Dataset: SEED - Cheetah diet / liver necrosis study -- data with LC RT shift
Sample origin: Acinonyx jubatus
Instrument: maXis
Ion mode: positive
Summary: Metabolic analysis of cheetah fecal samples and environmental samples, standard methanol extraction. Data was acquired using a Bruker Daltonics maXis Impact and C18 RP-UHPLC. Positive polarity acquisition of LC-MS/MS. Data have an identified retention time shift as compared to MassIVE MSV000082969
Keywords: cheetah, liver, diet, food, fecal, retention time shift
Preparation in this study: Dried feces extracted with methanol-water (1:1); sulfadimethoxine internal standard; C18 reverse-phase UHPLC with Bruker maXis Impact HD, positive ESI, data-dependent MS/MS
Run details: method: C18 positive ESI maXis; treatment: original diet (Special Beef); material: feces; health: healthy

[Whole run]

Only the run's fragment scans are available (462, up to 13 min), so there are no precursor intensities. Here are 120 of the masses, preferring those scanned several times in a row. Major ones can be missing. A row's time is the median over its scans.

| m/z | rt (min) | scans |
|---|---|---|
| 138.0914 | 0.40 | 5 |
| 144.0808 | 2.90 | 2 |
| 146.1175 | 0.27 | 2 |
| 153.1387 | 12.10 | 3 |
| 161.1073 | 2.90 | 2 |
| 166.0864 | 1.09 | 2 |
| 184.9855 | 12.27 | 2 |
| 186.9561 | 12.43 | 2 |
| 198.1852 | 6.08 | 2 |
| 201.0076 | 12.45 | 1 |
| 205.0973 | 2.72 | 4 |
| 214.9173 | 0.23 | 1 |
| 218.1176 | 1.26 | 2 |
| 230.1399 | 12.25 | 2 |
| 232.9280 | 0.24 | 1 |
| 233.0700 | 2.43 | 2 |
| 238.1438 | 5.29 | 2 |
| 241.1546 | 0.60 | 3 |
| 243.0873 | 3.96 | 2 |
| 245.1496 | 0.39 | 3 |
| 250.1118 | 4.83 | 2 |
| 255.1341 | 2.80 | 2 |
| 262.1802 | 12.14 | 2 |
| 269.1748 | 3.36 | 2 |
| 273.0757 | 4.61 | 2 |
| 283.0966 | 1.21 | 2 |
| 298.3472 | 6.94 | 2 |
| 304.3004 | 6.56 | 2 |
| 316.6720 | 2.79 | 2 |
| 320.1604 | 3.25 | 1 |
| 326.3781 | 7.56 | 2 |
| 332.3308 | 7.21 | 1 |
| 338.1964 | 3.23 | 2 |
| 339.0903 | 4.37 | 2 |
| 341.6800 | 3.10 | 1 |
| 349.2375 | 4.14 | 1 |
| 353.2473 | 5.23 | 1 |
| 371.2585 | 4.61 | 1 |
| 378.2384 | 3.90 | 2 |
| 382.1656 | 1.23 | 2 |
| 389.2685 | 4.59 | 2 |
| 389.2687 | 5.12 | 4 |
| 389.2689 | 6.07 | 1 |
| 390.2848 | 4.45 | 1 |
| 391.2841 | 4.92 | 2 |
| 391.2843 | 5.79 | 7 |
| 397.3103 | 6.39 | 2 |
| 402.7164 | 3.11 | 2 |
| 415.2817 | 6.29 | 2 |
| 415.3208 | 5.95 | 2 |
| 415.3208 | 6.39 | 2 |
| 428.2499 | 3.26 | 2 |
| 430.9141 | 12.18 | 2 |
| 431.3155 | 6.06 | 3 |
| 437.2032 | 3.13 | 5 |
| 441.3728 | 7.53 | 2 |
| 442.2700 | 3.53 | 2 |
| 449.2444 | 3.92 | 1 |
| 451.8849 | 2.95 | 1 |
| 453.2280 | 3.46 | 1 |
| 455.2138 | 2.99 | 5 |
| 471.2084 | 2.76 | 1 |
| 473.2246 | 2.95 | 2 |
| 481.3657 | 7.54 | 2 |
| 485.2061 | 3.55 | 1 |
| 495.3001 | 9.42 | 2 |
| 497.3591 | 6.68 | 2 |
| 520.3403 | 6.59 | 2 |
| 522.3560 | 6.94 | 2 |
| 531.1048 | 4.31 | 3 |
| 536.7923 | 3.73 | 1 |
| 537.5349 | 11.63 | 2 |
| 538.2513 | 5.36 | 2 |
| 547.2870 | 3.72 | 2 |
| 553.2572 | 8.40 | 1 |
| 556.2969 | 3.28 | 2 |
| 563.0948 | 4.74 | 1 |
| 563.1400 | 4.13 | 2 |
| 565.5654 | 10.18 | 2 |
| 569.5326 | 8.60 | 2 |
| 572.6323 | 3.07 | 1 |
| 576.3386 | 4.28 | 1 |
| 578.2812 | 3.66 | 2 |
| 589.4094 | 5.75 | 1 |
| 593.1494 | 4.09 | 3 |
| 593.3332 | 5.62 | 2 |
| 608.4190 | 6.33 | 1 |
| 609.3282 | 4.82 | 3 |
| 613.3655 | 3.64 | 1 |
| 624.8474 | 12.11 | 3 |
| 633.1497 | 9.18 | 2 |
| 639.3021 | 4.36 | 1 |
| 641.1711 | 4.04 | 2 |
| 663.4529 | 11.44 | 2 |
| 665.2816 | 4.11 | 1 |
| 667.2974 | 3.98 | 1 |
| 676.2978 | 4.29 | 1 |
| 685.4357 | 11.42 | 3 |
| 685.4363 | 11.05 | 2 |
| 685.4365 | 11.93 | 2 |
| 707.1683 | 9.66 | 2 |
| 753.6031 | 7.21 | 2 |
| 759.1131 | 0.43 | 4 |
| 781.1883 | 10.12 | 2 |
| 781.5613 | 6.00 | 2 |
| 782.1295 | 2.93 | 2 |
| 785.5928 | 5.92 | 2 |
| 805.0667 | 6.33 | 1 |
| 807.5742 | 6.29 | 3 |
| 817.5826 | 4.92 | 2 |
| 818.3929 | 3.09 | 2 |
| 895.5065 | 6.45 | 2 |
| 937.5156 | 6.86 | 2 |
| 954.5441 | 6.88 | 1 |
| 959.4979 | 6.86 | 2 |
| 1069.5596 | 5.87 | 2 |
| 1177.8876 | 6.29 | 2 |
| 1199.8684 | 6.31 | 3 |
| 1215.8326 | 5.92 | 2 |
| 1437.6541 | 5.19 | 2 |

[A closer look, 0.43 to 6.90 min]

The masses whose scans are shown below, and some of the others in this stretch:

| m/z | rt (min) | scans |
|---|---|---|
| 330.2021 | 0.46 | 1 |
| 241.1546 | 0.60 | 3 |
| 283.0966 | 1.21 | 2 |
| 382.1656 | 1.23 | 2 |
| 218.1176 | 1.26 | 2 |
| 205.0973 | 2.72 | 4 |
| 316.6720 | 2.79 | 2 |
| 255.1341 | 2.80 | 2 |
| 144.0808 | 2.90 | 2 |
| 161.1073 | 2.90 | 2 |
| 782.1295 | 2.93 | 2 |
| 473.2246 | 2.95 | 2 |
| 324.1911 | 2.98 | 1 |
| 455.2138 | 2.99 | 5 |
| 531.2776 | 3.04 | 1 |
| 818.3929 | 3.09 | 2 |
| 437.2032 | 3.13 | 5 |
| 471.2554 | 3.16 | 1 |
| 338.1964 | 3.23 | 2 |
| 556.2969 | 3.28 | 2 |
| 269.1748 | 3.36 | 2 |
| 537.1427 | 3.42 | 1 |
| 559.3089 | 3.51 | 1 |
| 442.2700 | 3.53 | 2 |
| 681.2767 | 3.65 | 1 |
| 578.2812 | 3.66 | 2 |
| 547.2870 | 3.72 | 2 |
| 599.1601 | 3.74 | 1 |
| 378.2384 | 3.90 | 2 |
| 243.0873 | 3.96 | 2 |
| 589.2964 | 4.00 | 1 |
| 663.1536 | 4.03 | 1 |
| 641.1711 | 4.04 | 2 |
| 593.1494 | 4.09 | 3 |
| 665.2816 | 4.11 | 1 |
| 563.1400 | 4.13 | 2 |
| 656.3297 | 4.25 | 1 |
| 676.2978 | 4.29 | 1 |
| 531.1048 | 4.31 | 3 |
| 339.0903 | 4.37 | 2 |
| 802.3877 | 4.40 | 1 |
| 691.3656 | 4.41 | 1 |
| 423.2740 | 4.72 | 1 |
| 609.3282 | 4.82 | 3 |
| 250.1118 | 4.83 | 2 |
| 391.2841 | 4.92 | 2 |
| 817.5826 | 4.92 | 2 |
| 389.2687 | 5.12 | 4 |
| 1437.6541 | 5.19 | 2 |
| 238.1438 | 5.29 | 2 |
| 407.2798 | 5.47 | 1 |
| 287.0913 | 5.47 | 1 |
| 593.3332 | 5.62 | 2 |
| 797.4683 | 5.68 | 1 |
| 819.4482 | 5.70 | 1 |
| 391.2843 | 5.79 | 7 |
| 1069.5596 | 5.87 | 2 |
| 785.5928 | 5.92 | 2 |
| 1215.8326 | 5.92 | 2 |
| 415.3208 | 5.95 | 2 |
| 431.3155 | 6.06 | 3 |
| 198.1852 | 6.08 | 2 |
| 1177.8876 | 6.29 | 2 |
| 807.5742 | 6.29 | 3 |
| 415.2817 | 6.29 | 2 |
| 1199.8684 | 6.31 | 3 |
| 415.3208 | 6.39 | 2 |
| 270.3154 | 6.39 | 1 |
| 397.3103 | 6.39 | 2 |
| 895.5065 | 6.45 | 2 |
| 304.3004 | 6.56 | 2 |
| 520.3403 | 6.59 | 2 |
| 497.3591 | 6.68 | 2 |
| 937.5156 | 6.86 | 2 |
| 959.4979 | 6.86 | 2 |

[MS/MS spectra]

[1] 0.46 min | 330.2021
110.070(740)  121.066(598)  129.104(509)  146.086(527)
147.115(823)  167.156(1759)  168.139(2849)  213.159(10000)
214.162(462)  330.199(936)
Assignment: Low-mass fragments fit 168.139 C10H18NO+. Formula candidates: C15H28N3O5+ 0.17. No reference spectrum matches.

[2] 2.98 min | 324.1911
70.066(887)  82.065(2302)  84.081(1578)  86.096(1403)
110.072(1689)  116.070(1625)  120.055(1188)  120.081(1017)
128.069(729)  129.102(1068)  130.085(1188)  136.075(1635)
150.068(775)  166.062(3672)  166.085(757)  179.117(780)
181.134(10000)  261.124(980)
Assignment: Low-mass fragments fit 129.102 C6H13N2O+, 120.081 C8H10N+, 120.055 C6H6N3+, 110.072 C5H8N3+, 86.096 C5H12N+, 84.081 C5H10N+, 82.065 C5H8N+. Commonly read as 110.072 (histidine immonium), 84.081 (lysine or pipecolate immonium), though other structures fit. Formula candidates: C16H26N3O4+ 0.09. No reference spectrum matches.

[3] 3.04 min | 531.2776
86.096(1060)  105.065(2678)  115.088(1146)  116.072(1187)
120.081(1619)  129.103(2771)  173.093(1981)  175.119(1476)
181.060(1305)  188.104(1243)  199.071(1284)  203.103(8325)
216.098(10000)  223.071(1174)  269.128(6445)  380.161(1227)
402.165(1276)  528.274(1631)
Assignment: Low-mass fragments fit 173.093 C7H13N2O3+, 129.103 C6H13N2O+, 120.081 C8H10N+, 86.096 C5H12N+. Commonly read as 120.081 (phenylalanine immonium), though other structures fit. No formula scored well. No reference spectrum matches.

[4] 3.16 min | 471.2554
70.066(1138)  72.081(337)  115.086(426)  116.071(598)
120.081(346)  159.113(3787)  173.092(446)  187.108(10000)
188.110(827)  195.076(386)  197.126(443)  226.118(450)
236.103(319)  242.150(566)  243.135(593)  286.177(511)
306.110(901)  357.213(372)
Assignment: Low-mass fragments fit 159.113 C7H15N2O2+, 116.071 C5H10NO2+, 70.066 C4H8N+. No formula scored well. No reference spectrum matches.

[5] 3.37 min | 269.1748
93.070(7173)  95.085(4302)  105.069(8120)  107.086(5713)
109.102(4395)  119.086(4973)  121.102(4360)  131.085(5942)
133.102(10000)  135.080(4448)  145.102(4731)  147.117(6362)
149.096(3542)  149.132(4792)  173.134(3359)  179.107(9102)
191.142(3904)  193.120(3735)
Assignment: Composition C15H25O4+; not identified further. Likely class: Prenol lipids.
Candidates for C15H24O4 [M+H]+, with the chance of each:
0.06 Deoxydihydro-artemisinin, CC1CCC2C(C)C(O)OC3OC4(C)CCC1C32O4
0.04 CC1CCC2C(C)COC3OC4(C)CCC1C32OO4
0.90 not listed
Assigned peaks:
191.142: C13H19O+ loss of C2H6O3
179.107: C11H15O2+ loss of C4H10O2
149.132: C11H17+
149.096: C10H13O+
147.117: C11H15+
145.102: C11H13+
135.080: C9H11O+
133.102: C10H13+
131.085: C10H11+
119.086: C9H11+
109.102: C8H13+
107.086: C8H11+
105.069: C8H9+
95.085: C7H11+
93.070: C7H9+

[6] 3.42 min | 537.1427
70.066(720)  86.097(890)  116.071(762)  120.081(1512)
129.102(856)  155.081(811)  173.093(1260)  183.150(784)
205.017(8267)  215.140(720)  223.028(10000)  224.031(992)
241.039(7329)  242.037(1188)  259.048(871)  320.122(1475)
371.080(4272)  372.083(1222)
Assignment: Low-mass fragments fit 129.102 C6H13N2O+, 120.081 C8H10N+, 116.071 C5H10NO2+, 86.097 C5H12N+. Commonly read as 120.081 (phenylalanine immonium), though other structures fit. No formula scored well. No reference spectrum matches.

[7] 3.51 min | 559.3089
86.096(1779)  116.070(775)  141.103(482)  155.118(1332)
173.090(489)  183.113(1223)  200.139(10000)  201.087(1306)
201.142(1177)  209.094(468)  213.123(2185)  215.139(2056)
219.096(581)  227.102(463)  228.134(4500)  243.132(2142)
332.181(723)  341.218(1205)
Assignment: C24H43N6O9+; most likely C24H42N6O9 as [M+H]+. No structure assigned.
Assigned peaks:
332.181: C14H26N3O6+
243.132: C9H17N5O3+•
228.134: C10H18N3O3+
227.102: C10H15N2O4+
215.139: C10H19N2O3+
213.123: C10H17N2O3+
200.139: C9H18N3O2+
183.113: C9H15N2O2+
155.118: C8H15N2O+
141.103: C7H13N2O+
116.070: C5H10NO2+
86.096: C5H12N+

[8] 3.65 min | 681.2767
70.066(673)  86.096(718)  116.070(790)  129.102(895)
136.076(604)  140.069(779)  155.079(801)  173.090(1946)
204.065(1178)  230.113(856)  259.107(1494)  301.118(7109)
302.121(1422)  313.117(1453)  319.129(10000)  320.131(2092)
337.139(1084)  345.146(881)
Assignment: Low-mass fragments fit 116.070 C5H10NO2+, 86.096 C5H12N+. No formula scored well. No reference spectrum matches.

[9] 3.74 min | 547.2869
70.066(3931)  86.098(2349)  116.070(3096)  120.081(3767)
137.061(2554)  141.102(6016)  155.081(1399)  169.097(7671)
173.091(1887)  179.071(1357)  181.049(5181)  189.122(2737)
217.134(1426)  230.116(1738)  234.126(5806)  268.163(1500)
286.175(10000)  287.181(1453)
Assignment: C26H39N6O7+; most likely C26H38N6O7 as [M+H]+. No structure assigned.
Candidates for C26H38N6O7 [M+H]+, with the chance of each:
0.17 CC(NC(=O)C1CCCN1C(=O)C(Cc1ccccc1)NC(=O)C(N)CC(N)=O)C(=O)NC(C(=O)O)C(C)C (in silico)
0.83 not listed
Assigned peaks:
286.175: C11H22N6O3+•
234.126: C14H18O3+•
230.116: C12H14N4O+•
217.134: C13H17N2O+
181.049: C9H9O4+
173.091: C7H13N2O3+
169.097: C8H13N2O2+
155.081: C7H11N2O2+
141.102: C7H13N2O+
120.081: C8H10N+
116.070: C5H10NO2+
70.066: C4H8N+

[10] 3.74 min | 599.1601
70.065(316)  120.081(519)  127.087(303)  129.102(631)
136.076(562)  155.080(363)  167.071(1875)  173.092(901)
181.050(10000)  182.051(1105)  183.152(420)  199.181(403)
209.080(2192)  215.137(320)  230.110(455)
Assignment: Low-mass fragments fit 173.092 C7H13N2O3+, 136.076 C8H10NO+, 129.102 C6H13N2O+, 120.081 C8H10N+. No formula scored well. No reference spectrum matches.

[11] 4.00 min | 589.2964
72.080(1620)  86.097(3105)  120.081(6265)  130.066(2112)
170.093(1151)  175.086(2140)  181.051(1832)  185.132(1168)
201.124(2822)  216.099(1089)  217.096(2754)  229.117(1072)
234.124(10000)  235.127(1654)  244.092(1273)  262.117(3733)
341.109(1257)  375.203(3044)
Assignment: Tentative composition C23H41N8O10+. This spectrum alone may not be enough to confirm it.
Assigned peaks:
375.203: C19H27N4O4+
341.109: C13H17N4O7+
262.117: C11H14N6O2+•
244.092: C7H12N6O4+•
234.124: C12H16N3O2+
229.117: C10H17N2O4+
217.096: C10H11N5O+•
216.099: C9H10N7+
201.124: C9H17N2O3+
185.132: C14H17+
175.086: C10H11N2O+
170.093: C7H12N3O2+
130.066: C9H8N+
120.081: C8H10N+
86.097: C5H12N+
72.080: C4H10N+

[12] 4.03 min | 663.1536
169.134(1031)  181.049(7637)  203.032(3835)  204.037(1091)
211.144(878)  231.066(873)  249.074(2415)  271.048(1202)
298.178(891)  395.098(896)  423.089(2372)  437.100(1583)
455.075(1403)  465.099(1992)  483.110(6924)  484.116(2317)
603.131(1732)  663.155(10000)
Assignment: C28H32NaO17+; most likely C28H32O17 as [M+Na]+. No structure assigned.
Assigned peaks:
663.155: C28H32NaO17+ (precursor)
603.131: C26H28NaO15+ loss of C2H4O2
483.110: C19H24NaO13+
465.099: C19H22NaO12+
423.089: C17H20NaO11+
395.098: C18H19O10+
298.178: C16H26O5+•
249.074: C11H14NaO5+
203.032: C9H8NaO4+
181.049: C9H9O4+

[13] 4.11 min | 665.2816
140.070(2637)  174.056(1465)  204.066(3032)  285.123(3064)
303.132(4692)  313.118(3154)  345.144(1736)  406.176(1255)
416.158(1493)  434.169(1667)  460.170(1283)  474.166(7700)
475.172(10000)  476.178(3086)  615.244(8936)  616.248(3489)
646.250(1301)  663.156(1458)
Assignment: C34H41N4O10+; most likely C34H40N4O10 as [M+H]+. No structure assigned. Likely class: Tetrapyrroles and derivatives.
Assigned peaks:
615.244: C33H35N4O8+
475.172: C23H27N2O9+
474.166: C26H24N3O6+
460.170: C22H26N3O8+
434.169: C21H26N2O8+•
416.158: C21H24N2O7+•
406.176: C23H24N3O4+
345.144: C18H21N2O5+
313.118: C17H17N2O4+
303.132: C13H21NO7+•
285.123: C16H17N2O3+
204.066: C11H10NO3+
140.070: C7H10NO2+

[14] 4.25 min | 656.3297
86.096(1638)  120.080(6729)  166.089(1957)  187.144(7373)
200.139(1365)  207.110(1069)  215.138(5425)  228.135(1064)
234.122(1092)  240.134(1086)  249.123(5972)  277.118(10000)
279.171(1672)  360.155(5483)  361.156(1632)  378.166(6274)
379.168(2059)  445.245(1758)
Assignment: C33H46N5O9+; most likely C33H45N5O9 as [M+H]+. No structure assigned. Likely class: Carboxylic acids and derivatives.
Candidates for C33H45N5O9 [M+H]+, with the chance of each:
0.12 CCC(C)C(NC(=O)C(NC(=O)C(CCC(=O)O)NC(=O)C(N)Cc1ccccc1)C(C)O)C(=O)NC(Cc1ccccc1)C(=O)O (in silico)
0.07 CC(C)CC(NC(=O)C(NC(=O)C(CCC(=O)O)NC(=O)C(N)Cc1ccccc1)C(C)O)C(=O)NC(Cc1ccccc1)C(=O)O (in silico)
0.81 not listed
Assigned peaks:
378.166: C18H24N3O6+
360.155: C18H22N3O5+
277.118: C14H17N2O4+
249.123: C13H17N2O3+
240.134: C11H18N3O3+
228.135: C10H18N3O3+
215.138: C10H19N2O3+
200.139: C9H18N3O2+
187.144: C9H19N2O2+
120.080: C8H10N+
86.096: C5H12N+

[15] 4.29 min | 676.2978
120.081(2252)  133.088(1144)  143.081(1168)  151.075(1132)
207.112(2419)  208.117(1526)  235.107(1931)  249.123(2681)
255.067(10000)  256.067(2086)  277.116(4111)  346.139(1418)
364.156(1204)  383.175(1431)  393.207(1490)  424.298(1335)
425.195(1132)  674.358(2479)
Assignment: C35H42N5O9+; most likely C35H41N5O9 as [M+H]+. No structure assigned.
Assigned peaks:
425.195: C25H29O6+
383.175: C25H23N2O2+
364.156: C23H18N5+
346.139: C17H20N3O5+
249.123: C13H17N2O3+
235.107: C12H15N2O3+
207.112: C11H15N2O2+
151.075: C9H11O2+
143.081: C6H11N2O2+
120.081: C8H10N+

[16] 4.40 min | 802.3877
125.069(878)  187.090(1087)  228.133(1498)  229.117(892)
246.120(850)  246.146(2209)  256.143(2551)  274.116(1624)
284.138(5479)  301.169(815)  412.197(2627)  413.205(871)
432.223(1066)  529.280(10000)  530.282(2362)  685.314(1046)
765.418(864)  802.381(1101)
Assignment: C40H52N9O9+; most likely C40H51N9O9 as [M+H]+. No structure assigned. Likely class: Carboxylic acids and derivatives.
Candidates for C40H51N9O9 [M+H]+, with the chance of each:
0.18 CC(C)C(NC(=O)C(CCC(N)=O)NC(=O)C(Cc1c[nH]c2ccccc12)NC(=O)C1CCCN1C(=O)C(Cc1c[nH]c2ccccc12)NC(=O)C(N)CO)C(=O)O (in silico)
0.82 not listed
Assigned peaks:
802.381: C40H52N9O9+ (precursor)
413.205: C19H25N8O3+
301.169: C21H21N2+
284.138: C16H18N3O2+
274.116: C10H12N9O+
228.133: C8H16N6O2+•

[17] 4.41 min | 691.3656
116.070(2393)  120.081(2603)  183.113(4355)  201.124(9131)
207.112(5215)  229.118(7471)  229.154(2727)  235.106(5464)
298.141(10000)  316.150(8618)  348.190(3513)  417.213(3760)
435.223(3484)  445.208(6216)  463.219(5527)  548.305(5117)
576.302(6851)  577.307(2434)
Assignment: C33H51N6O10+; most likely C33H50N6O10 as [M+H]+. No structure assigned.
Candidates for C33H50N6O10 [M+H]+, with the chance of each:
0.07 CCC(C)C(NC(=O)C(Cc1ccccc1)NC(=O)C(CO)NC(=O)C(CC(C)C)NC(=O)C(N)CC(=O)O)C(=O)N1CCCC1C(=O)O (in silico)
0.04 CCC(C)C(NC(=O)C(N)CC(=O)O)C(=O)NC(CO)C(=O)NC(Cc1ccccc1)C(=O)NC(C(=O)N1CCCC1C(=O)O)C(C)CC (in silico)
0.89 not listed
Assigned peaks:
576.302: C28H42N5O8+
548.305: C24H44N4O10+•
463.219: C22H31N4O7+
316.150: C13H22N3O6+
235.106: C10H13N5O2+•
229.154: C11H21N2O3+
229.118: C10H17N2O4+
207.112: C9H13N5O+•
201.124: C9H17N2O3+
183.113: C9H15N2O2+
120.081: C8H10N+
116.070: C5H10NO2+

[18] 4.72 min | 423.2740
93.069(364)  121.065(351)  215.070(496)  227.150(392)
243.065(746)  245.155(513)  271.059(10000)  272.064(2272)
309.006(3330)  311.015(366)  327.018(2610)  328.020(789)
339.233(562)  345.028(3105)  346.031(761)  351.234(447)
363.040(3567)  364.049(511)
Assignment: Composition C24H39O6+; not identified further. A better scan would help confirm this. Much of the strong signal is not assigned to this ion.

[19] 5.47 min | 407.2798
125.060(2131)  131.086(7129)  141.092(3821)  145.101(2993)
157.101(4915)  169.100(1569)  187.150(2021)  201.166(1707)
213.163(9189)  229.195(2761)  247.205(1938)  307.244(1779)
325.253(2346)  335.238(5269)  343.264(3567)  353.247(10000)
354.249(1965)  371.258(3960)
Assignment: C24H39O5+; most likely C24H38O5 as [M+H]+. No structure assigned. Likely class: Steroids and steroid derivatives.
Candidates for C24H38O5 [M+H]+, with the chance of each:
0.10 CC(CCC(=O)O)C1CCC2C3C(=CC(O)C12C)C1(C)CCC(O)CC1CC3O
0.06 3alpha,12beta-Dihydroxy-11-oxo-5beta-cholan-24-oic Acid, CC(CCC(=O)O)C1CCC2C3CCC4CC(O)CCC4(C)C3C(=O)C(O)C12C
0.03 CC(CCC(=O)O)C1CCC2C3C(O)CC4CC(O)CCC4(C)C3C(=O)CC12C
0.81 not listed
Assigned peaks:
371.258: C24H35O3+ loss of 2 H2O
353.247: C24H33O2+ loss of 3 H2O
343.264: C23H35O2+ loss of CH2O2 + H2O
335.238: C24H31O+
325.253: C23H33O+
247.205: C17H27O+
229.195: C17H25+
213.163: C16H21+
157.101: C12H13+
145.101: C11H13+
141.092: C8H13O2+
131.086: C10H11+
125.060: C7H9O2+

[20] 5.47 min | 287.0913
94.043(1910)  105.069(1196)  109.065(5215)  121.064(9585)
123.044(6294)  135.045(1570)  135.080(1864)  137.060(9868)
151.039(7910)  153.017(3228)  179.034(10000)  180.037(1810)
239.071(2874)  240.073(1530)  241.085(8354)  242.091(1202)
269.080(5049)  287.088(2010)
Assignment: C16H15O5+; most likely C16H14O5 as [M+H]+. No structure assigned.
Candidates for C16H14O5 [M+H]+, with the chance of each:
0.47 2,3-dihydrobiochanin A, COc1ccc(C2COc3cc(O)cc(O)c3C2=O)cc1
0.53 not listed
Assigned peaks:
287.088: C16H15O5+ (precursor)
269.080: C16H13O4+ loss of H2O
241.085: C15H13O3+ loss of CH2O2
179.034: C9H7O4+
151.039: C8H7O3+
137.060: C8H9O2+
135.080: C9H11O+
135.045: C8H7O2+
123.044: C7H7O2+
121.064: C8H9O+
109.065: C7H9O+
105.069: C8H9+

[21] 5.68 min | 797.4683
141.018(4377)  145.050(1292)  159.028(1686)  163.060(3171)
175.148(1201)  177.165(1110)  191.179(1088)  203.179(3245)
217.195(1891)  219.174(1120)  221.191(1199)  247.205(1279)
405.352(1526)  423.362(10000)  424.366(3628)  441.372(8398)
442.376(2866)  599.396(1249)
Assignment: [M+H]+ of C42H68O14; a weak lead is Soyasaponin III, CC1(C)CC(O)C2(C)CCC3(C)C(=CCC4C5(C)CCC(OC6OC(C(=O)O)C(O)C(O)C6OC6OC(CO)C(O)C(O)C6O)C(C)(CO)C5CCC43C)C2C1 or something close to it. Likely class: Prenol lipids.
Assigned peaks:
599.396: C36H55O7+
441.372: C30H49O2+
423.362: C30H47O+
405.352: C30H45+
247.205: C17H27O+
221.191: C15H25O+
219.174: C15H23O+
217.195: C16H25+
203.179: C15H23+
191.179: C14H23+
177.165: C13H21+
175.148: C13H19+
163.060: C6H11O5+
159.028: C6H7O5+
145.050: C6H9O4+
141.018: C6H5O4+

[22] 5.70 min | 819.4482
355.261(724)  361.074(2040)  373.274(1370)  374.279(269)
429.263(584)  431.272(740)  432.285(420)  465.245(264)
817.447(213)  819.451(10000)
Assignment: Elutes with scan 21, and the two masses fit one molecule, C42H68O14, as [M+H]+ there and [M+Na]+ here. That would make the ion C42H68NaO14+.
Candidates for C42H68O14 [M+Na]+, with the chance of each:
0.45 Soyasaponin III, CC1(C)CC(O)C2(C)CCC3(C)C(=CCC4C5(C)CCC(OC6OC(C(=O)O)C(O)C(O)C6OC6OC(CO)C(O)C(O)C6O)C(C)(CO)C5CCC43C)C2C1
0.07 CC1(C)CC2C3=CCC4C5(C)CCC(OC6OC(C(=O)O)C(O)C(O)C6OC6OC(CO)C(O)C(O)C6O)C(C)(CO)C5CCC4(C)C3(C)CCC2(C)CC1O
0.05 CC1(C)CCC2(C(=O)O)CCC3(C)C(CCC4C5(C)CCCC(C)(OC6OC(C(=O)O)C(O)C(O)C6OC6OC(CO)C(O)C(O)C6O)C5CCC43C)C2(C)C1
0.43 not listed
Assigned peaks:
465.245: C23H38NaO8+
429.263: C26H37O5+
373.274: C24H37O3+
361.074: C12H18NaO11+
355.261: C22H36NaO2+

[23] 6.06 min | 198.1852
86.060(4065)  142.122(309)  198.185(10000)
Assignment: C12H24NO+; most likely C12H23NO as [M+H]+. No structure assigned. A better scan would help confirm this.
Candidates for C12H23NO [M+H]+, with the chance of each:
0.25 Azacyclotridecan-2-one, O=C1CCCCCCCCCCCN1
0.75 not listed
Assigned peaks:
198.185: C12H24NO+ (precursor)
142.122: C8H16NO+ loss of C4H8
86.060: C4H8NO+

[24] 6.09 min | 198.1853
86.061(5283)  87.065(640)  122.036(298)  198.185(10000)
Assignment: C12H24NO+; most likely C12H23NO as [M+H]+. No structure assigned.
Candidates for C12H23NO [M+H]+, with the chance of each:
0.27 Azacyclotridecan-2-one, O=C1CCCCCCCCCCCN1
0.73 not listed
Assigned peaks:
198.185: C12H24NO+ (precursor)
86.061: C4H8NO+

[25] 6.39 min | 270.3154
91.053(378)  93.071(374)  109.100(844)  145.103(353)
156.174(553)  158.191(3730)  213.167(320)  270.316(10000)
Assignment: Composition C18H40N+; not identified further. Likely class: Organonitrogen compounds.
Assigned peaks:
270.316: C18H40N+ (precursor)
158.191: C10H24N+
156.174: C10H22N+

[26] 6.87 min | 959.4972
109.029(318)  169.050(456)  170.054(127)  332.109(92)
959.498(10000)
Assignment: C49H76NaO17+; most likely C49H76O17 as [M+Na]+. No structure assigned. This ion alone may not settle the call.
Assigned peaks:
959.498: C49H76NaO17+ (precursor)
332.109: C14H20O9+•
169.050: C8H9O4+
109.029: C6H5O2+

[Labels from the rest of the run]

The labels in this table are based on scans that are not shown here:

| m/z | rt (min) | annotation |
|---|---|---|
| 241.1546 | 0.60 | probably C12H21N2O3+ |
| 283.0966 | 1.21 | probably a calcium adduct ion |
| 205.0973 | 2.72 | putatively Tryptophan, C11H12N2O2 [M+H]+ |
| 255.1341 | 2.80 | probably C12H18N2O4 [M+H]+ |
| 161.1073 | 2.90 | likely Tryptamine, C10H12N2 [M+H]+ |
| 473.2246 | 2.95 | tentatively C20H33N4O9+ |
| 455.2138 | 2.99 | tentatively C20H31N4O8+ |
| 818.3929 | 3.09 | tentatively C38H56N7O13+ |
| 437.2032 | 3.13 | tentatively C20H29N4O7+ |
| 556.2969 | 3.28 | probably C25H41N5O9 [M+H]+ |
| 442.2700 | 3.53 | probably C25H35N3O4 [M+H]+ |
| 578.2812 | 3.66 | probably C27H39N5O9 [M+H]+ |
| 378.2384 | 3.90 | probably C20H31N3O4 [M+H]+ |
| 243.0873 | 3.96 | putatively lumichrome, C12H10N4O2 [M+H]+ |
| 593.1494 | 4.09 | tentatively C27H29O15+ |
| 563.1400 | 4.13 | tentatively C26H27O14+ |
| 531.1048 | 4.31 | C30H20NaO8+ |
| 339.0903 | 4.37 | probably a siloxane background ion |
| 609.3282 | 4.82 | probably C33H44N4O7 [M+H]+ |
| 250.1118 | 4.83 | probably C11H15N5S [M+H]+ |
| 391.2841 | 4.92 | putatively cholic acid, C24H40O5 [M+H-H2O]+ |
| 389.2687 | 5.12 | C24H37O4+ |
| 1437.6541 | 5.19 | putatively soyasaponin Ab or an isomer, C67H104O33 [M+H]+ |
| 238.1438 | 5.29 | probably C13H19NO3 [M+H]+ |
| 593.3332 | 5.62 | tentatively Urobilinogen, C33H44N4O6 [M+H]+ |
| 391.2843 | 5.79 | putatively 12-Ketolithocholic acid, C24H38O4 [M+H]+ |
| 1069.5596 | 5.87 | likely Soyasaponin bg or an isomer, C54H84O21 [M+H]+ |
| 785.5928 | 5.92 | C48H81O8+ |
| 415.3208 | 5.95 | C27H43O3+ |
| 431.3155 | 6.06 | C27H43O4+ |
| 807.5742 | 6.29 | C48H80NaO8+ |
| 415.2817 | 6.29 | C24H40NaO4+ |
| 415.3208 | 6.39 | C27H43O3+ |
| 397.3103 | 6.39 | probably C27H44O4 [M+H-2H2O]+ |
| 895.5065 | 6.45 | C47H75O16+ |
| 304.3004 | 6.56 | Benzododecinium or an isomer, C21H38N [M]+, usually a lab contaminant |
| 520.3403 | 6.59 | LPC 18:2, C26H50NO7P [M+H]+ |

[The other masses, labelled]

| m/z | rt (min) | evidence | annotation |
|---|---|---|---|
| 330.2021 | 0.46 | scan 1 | no label |
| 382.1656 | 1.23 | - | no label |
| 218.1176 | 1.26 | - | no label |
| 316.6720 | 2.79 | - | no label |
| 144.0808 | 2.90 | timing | probably [M+H-NH3]+ of the molecule that gives 161.1073 (likely Tryptamine) |
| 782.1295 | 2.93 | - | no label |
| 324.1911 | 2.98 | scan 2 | no label |
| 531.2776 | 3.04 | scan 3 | no label |
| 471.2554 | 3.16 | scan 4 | no label |
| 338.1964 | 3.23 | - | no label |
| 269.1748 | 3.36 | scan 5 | C15H25O4+ |
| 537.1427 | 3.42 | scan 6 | no label |
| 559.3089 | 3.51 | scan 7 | probably C24H42N6O9 [M+H]+ |
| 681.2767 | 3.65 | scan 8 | no label |
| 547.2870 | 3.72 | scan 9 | probably C26H38N6O7 [M+H]+ |
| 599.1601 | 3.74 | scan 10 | no label |
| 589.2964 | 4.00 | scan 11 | tentatively C23H41N8O10+ |
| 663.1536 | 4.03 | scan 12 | probably C28H32O17 [M+Na]+ |
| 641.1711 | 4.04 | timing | probably [M+H]+ of the molecule that gives 663.1536 (C28H32O17) |
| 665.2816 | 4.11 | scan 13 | probably C34H40N4O10 [M+H]+ |
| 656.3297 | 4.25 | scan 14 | probably C33H45N5O9 [M+H]+ |
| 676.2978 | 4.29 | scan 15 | probably C35H41N5O9 [M+H]+ |
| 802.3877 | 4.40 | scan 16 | probably C40H51N9O9 [M+H]+ |
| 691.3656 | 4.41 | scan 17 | probably C33H50N6O10 [M+H]+ |
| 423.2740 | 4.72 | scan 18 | probably C24H39O6+ (the spectrum may be mixed) |
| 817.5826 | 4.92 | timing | probably [2M+H]+ of the molecule that gives 391.2841 (putatively cholic acid) |
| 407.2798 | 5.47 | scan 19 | probably C24H38O5 [M+H]+ |
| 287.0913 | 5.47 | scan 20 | probably C16H14O5 [M+H]+ |
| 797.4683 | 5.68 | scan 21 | tentatively Soyasaponin III or an isomer, C42H68O14 [M+H]+ |
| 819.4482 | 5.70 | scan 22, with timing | probably [M+Na]+ of the molecule that gives 797.4683 (tentatively Soyasaponin III or an isomer) |
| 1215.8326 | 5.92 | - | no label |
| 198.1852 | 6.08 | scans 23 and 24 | probably C12H23NO [M+H]+ |
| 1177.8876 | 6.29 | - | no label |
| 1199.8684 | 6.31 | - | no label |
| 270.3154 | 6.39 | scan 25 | C18H40N+ |
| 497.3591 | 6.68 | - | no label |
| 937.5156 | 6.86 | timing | probably [M+H]+ of the molecule that gives 959.4979 (C49H76O17) |
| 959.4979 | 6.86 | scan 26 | probably C49H76O17 [M+Na]+ |

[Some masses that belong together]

- At 2.90 min, 2 masses probably come from one molecule, likely Tryptamine (C10H12N2): 161.1073 [M+H]+ and 144.0808 [M+H-NH3]+.
- At 4.03 min, 2 masses probably come from one molecule, C28H32O17: 663.1536 [M+Na]+ and 641.1711 [M+H]+.
- At 4.92 min, 2 masses probably come from one molecule, putatively cholic acid (C24H40O5): 391.2841 [M+H-H2O]+ and 817.5826 [2M+H]+.
- At 5.68 min, 2 masses probably come from one molecule, tentatively Soyasaponin III or an isomer (C42H68O14): 797.4683 [M+H]+ and 819.4482 [M+Na]+.
- At 6.86 min, 2 masses probably come from one molecule, C49H76O17: 959.4979 [M+Na]+ and 937.5156 [M+H]+.